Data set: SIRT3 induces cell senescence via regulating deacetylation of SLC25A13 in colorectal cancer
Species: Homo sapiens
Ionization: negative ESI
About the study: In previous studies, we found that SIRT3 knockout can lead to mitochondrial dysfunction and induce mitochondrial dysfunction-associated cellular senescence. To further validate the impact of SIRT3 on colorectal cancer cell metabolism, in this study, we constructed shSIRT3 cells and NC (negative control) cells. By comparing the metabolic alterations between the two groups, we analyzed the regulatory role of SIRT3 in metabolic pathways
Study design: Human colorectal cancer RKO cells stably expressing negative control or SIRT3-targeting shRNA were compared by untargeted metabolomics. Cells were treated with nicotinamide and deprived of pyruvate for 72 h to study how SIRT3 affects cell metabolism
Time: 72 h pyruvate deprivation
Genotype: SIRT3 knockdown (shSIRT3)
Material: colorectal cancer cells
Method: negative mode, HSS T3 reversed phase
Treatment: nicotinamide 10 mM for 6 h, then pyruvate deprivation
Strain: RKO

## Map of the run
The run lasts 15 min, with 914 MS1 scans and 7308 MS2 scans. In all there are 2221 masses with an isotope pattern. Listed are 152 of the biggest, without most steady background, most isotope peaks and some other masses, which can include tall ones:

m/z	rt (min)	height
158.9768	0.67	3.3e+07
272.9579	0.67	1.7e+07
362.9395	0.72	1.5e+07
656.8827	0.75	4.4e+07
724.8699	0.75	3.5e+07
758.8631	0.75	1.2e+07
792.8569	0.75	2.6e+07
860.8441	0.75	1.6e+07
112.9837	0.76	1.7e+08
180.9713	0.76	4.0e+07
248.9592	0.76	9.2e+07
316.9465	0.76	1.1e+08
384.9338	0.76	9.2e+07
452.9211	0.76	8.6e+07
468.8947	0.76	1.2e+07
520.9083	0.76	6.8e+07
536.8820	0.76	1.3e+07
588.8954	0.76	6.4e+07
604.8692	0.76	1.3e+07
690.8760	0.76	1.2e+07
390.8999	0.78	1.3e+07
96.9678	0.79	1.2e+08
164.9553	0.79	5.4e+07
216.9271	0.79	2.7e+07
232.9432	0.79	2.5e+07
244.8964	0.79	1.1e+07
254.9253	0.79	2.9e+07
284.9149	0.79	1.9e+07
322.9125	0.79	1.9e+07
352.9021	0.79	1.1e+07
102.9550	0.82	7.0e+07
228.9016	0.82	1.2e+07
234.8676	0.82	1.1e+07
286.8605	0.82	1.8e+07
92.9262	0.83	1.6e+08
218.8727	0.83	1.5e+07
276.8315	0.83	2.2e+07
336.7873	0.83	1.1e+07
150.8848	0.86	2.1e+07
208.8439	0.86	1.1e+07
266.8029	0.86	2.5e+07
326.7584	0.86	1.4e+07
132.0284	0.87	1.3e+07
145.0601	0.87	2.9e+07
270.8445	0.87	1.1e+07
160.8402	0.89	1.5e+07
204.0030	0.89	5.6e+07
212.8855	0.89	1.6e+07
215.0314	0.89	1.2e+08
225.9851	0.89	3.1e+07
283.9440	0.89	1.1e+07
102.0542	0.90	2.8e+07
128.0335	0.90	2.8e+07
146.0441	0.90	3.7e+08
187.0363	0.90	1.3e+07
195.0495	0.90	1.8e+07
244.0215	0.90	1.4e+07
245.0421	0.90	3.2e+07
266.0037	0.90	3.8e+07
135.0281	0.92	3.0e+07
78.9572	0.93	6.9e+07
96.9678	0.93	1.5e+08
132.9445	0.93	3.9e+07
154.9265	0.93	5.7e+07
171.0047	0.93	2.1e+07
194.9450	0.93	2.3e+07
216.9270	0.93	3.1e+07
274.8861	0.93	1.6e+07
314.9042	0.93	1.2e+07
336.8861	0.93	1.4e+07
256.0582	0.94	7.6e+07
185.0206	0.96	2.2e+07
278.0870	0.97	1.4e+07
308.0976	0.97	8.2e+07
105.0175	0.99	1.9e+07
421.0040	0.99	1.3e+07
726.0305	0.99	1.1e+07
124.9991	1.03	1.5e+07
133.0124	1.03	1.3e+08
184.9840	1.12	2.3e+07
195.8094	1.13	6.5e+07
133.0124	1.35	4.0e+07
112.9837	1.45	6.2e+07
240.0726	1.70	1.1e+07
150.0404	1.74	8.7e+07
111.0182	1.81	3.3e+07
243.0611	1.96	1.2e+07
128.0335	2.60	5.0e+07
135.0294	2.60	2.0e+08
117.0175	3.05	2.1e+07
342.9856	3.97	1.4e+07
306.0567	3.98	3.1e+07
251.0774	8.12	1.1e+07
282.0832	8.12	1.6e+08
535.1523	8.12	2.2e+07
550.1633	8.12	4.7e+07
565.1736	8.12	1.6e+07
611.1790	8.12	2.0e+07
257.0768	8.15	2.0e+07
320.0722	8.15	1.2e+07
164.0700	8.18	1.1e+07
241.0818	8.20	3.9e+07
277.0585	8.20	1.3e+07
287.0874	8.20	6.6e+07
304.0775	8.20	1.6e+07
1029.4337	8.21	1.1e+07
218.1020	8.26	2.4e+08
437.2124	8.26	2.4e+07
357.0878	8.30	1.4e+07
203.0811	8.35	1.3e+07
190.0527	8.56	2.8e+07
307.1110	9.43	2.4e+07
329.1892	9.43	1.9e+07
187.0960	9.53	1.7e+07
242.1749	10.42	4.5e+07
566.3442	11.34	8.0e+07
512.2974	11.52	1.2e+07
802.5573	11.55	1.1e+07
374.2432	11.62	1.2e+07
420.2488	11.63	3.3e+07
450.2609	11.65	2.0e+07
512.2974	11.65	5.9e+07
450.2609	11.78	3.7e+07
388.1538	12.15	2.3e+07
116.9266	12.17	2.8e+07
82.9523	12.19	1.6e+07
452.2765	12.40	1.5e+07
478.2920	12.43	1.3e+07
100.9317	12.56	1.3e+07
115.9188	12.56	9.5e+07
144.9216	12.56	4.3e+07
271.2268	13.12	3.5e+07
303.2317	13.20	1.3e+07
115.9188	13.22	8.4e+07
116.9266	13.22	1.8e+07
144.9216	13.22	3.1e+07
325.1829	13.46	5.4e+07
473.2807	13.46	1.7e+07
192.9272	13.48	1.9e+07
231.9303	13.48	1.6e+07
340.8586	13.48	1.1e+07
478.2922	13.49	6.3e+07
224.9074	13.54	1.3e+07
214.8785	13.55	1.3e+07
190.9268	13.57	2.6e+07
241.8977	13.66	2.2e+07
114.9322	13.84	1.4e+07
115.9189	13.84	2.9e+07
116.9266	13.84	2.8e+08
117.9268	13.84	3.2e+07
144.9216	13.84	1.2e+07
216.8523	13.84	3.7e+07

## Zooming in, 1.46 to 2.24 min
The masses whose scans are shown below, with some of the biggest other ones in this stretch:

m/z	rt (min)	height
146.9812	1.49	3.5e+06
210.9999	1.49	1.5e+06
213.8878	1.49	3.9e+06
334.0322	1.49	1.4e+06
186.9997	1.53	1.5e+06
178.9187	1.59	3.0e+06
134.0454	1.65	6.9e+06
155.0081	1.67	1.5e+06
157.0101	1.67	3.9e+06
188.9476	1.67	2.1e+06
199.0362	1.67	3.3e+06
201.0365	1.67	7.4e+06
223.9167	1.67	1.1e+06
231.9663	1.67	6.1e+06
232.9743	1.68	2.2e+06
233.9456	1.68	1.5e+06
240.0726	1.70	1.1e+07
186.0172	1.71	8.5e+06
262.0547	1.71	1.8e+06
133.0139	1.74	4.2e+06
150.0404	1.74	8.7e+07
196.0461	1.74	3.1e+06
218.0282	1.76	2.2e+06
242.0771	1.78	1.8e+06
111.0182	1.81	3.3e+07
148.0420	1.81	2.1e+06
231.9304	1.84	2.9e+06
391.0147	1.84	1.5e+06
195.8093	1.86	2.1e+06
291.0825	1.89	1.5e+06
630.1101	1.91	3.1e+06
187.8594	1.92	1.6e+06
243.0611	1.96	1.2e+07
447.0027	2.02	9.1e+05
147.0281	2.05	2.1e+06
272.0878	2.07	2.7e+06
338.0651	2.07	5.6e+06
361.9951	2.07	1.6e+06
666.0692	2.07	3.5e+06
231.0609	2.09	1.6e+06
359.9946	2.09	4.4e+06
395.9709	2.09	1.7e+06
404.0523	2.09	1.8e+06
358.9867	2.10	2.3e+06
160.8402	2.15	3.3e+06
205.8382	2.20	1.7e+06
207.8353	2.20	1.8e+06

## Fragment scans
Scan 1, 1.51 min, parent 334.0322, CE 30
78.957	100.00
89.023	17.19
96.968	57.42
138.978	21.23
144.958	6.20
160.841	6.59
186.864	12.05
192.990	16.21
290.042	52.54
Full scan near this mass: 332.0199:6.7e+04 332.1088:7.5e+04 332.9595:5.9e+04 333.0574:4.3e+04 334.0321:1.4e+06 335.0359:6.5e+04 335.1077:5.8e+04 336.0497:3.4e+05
Tentatively nicotinate mononucleotide, O=C([O-])c1ccc[n+](C2OC(COP(=O)(O)O)C(O)C2O)c1 (C11H14NO9P, [M-H]-). Much of the strong signal is not assigned to this ion.

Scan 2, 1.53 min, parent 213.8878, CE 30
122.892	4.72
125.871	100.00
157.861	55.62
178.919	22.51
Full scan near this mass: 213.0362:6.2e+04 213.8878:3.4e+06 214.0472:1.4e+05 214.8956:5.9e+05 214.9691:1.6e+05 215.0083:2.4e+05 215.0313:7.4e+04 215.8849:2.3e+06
Likely inorganic or metal-containing ion. Estimated probability 0.80.

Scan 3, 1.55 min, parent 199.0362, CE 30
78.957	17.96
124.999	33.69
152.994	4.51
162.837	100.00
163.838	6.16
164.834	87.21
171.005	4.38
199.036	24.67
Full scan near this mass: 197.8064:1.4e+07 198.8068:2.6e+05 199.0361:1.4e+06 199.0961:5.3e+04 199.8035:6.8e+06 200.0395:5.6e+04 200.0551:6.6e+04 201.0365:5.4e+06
Likely inorganic or metal-containing ion. This scan alone may not settle the call. Estimated probability 0.68. The spectrum may be mixed.

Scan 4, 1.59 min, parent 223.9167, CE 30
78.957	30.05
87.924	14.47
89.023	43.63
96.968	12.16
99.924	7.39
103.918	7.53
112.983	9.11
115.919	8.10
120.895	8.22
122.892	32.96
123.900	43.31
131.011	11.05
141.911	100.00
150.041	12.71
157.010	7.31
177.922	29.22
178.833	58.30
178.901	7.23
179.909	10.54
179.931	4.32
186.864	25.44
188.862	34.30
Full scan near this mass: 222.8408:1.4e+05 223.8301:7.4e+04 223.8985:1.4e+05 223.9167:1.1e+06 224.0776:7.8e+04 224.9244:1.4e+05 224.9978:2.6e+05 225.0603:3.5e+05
Likely inorganic or metal-containing ion. Estimated probability 0.80.

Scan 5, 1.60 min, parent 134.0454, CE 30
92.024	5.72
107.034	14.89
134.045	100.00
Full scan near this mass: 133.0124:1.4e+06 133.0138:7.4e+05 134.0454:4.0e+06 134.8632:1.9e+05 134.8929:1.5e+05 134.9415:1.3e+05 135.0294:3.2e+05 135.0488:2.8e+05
Composition C4H8NO4-; not identified further. This scan alone may not settle the call. Estimated probability 0.91.
Assigned peaks: 107.034 C3H7O4- (loss of HCN); 134.045 precursor

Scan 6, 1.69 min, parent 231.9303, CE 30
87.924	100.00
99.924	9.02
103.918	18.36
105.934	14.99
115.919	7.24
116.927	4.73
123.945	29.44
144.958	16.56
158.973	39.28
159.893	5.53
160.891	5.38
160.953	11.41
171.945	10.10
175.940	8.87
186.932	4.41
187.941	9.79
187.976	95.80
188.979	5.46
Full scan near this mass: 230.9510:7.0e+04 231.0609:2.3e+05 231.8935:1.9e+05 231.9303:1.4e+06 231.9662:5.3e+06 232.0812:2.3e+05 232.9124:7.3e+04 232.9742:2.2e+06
Likely inorganic or metal-containing ion. Estimated probability 0.80. The spectrum may be mixed.

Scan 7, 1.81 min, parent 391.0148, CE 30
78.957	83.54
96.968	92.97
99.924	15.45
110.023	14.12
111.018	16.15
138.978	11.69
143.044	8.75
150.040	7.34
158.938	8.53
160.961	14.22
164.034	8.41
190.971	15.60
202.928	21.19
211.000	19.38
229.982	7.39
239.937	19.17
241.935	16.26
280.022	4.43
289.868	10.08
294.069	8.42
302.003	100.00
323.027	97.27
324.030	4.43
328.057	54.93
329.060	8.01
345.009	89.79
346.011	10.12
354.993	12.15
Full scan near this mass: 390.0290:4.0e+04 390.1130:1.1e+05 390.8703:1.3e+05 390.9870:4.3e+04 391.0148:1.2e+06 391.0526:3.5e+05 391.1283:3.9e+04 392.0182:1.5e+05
Mass differences fit 2 H2O to 354.993, CH2O2 to 345.009. No formula scored well. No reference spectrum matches.

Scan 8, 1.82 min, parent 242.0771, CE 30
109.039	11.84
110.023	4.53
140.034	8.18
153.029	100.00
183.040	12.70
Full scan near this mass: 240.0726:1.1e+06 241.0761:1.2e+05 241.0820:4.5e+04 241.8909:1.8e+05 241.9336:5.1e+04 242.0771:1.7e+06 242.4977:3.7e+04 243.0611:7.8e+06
Tentatively NCC1OC(c2c[nH]c(=O)[nH]c2=O)C(O)C1O (C9H13N3O5, [M-H]-). Estimated probability 0.61.
Structure candidates for C9H13N3O5 [M-H]-, most likely first: NCC1OC(c2c[nH]c(=O)[nH]c2=O)C(O)C1O: 61%; O=c1[nH]cc(C2NC(CO)C(O)C2O)c(=O)[nH]1: 8%; CC(=O)NCC(O)C(O)c1cc(=O)[nH][nH]c1=O: 3%; something else: 28%
Assigned peaks: 140.034 C6H6NO3- (loss of C3H6N2O2); 153.029 C6H5N2O3- (loss of C3H7NO2); 183.040 C7H7N2O4- (loss of C2H5NO)

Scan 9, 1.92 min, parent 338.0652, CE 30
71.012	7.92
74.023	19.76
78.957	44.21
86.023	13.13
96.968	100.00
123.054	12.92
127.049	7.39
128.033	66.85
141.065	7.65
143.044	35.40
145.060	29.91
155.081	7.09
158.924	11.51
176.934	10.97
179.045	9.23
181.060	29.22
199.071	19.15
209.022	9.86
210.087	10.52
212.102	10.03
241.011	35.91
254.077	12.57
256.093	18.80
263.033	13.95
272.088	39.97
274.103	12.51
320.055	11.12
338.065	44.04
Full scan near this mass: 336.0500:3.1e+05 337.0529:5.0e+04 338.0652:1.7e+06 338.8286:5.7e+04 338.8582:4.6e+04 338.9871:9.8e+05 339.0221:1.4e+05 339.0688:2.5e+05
Mass differences fit H2O to 320.055, C2H5NO2 to 263.033. No formula scored well. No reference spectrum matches.

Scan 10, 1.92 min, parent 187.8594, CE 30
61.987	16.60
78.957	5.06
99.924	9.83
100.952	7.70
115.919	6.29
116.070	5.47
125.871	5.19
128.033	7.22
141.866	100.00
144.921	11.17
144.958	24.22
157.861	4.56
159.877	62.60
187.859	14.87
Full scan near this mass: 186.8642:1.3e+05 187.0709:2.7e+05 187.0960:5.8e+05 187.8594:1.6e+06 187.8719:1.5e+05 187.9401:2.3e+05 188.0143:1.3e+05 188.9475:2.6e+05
Likely inorganic or metal-containing ion. Estimated probability 0.80.

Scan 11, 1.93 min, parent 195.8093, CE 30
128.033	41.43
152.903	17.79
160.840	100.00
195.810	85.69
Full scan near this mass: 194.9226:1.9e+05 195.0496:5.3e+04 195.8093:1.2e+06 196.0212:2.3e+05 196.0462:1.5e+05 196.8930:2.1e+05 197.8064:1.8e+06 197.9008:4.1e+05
Likely inorganic or metal-containing ion. Estimated probability 0.80.

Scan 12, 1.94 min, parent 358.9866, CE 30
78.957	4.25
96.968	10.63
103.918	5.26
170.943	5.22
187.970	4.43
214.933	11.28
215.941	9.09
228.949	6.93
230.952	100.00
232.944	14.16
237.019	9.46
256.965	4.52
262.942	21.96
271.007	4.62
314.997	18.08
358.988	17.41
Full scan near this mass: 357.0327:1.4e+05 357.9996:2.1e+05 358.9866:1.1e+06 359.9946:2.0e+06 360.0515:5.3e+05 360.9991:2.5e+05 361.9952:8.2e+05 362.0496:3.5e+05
Likely inorganic or metal-containing ion. Estimated probability 0.80.

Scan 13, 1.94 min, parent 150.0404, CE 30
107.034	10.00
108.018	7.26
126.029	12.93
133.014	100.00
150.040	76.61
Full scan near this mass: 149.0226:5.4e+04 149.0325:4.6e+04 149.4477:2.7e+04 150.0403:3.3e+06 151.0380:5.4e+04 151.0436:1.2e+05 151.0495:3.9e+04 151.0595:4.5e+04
Mass differences fit NH3 to 133.014. No formula scored well. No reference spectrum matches.

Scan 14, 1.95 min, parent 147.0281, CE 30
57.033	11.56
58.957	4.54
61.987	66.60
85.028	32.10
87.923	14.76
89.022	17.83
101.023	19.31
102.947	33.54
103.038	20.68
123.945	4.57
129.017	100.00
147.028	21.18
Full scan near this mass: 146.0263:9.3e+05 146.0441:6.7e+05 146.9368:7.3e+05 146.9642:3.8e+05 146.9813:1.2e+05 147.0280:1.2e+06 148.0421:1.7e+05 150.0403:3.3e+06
Composition C5H7O5-; not identified further. Much of the strong signal is not assigned to this ion. The spectrum may be mixed.

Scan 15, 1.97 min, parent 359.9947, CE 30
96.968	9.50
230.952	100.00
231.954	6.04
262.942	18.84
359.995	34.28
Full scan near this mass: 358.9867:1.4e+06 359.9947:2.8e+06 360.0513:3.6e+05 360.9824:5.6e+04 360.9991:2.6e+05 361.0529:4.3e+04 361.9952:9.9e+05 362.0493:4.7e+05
Likely inorganic or metal-containing ion. Estimated probability 0.80.

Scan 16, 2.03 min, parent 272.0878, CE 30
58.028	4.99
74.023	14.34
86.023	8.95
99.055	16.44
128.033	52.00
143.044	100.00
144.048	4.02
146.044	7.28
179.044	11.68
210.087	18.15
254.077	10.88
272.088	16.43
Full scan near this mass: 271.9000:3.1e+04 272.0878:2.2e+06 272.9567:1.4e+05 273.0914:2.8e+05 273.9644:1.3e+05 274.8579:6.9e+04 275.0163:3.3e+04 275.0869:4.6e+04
Mass differences fit H2O to 254.077, C5H7NO3 to 143.044. No formula scored well. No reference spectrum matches.

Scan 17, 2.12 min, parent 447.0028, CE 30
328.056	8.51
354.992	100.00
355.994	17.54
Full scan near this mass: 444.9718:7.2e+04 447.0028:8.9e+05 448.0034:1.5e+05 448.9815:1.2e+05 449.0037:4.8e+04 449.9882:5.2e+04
No formula scored well. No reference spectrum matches.

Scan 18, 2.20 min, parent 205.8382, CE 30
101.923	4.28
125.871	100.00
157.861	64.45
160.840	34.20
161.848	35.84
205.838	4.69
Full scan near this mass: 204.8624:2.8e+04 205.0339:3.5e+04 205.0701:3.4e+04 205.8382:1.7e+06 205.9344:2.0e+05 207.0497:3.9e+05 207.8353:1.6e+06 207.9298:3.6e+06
Likely inorganic or metal-containing ion. Estimated probability 0.80.

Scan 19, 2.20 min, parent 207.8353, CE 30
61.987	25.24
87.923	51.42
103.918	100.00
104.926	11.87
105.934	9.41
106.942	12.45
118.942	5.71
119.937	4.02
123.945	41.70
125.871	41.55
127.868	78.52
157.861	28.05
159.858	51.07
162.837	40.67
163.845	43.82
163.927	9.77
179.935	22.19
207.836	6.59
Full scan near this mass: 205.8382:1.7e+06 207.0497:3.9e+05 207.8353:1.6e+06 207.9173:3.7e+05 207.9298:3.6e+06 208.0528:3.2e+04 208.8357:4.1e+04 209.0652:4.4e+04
Likely inorganic or metal-containing ion. Estimated probability 0.80. The spectrum may be mixed.

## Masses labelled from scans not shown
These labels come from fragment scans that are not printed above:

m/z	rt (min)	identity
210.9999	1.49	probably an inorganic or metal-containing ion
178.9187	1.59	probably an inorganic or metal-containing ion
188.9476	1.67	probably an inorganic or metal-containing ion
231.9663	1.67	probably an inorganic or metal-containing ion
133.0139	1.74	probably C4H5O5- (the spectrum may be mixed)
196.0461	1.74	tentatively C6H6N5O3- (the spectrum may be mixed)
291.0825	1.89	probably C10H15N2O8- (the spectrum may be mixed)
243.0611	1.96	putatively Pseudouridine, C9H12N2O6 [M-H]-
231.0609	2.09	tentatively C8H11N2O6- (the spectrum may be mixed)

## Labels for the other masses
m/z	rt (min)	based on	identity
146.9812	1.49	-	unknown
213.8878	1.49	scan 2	probably an inorganic or metal-containing ion
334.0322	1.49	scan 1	tentatively nicotinate mononucleotide, C11H14NO9P [M-H]- (the spectrum may be mixed)
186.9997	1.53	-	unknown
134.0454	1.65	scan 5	probably C4H8NO4-
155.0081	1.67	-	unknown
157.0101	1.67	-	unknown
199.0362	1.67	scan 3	probably an inorganic or metal-containing ion
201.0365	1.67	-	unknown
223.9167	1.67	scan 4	probably an inorganic or metal-containing ion
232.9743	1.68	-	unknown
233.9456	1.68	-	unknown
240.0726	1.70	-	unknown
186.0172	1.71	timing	probably [M+Cl]- of the molecule that gives 196.0461 (tentatively C5H5N5O)
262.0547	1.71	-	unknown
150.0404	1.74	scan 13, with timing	probably [M-H]- of the molecule that gives 196.0461 (tentatively C5H5N5O)
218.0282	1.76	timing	probably [M-H+HCOONa]- of the molecule that gives 196.0461 (tentatively C5H5N5O)
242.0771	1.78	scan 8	tentatively NCC1OC(c2c[nH]c(=O)[nH]c2=O)C(O)C1O, C9H13N3O5 [M-H]-
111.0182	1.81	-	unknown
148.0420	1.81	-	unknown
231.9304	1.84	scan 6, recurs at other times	probably an inorganic or metal-containing ion (perhaps background, or a peak's tail)
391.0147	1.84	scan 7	unknown
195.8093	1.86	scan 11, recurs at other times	probably an inorganic or metal-containing ion (perhaps background, or a peak's tail)
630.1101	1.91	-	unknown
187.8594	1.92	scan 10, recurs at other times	probably an inorganic or metal-containing ion (perhaps background, or a peak's tail)
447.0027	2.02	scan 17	unknown
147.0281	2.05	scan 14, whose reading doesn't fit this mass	unknown
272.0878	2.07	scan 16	unknown
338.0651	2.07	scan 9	unknown
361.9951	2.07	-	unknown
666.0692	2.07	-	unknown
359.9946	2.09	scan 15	probably an inorganic or metal-containing ion
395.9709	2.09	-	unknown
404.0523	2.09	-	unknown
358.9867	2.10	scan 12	probably an inorganic or metal-containing ion
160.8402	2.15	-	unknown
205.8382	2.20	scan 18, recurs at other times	probably an inorganic or metal-containing ion (perhaps background, or a peak's tail)
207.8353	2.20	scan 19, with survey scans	probably an isotope peak of 205.8382

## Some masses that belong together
- At 1.74 min, 4 masses probably come from one molecule, C5H5N5O: 196.0461 [M+HCOO]-, 150.0404 [M-H]-, 186.0172 [M+Cl]- and 218.0282 [M-H+HCOONa]-.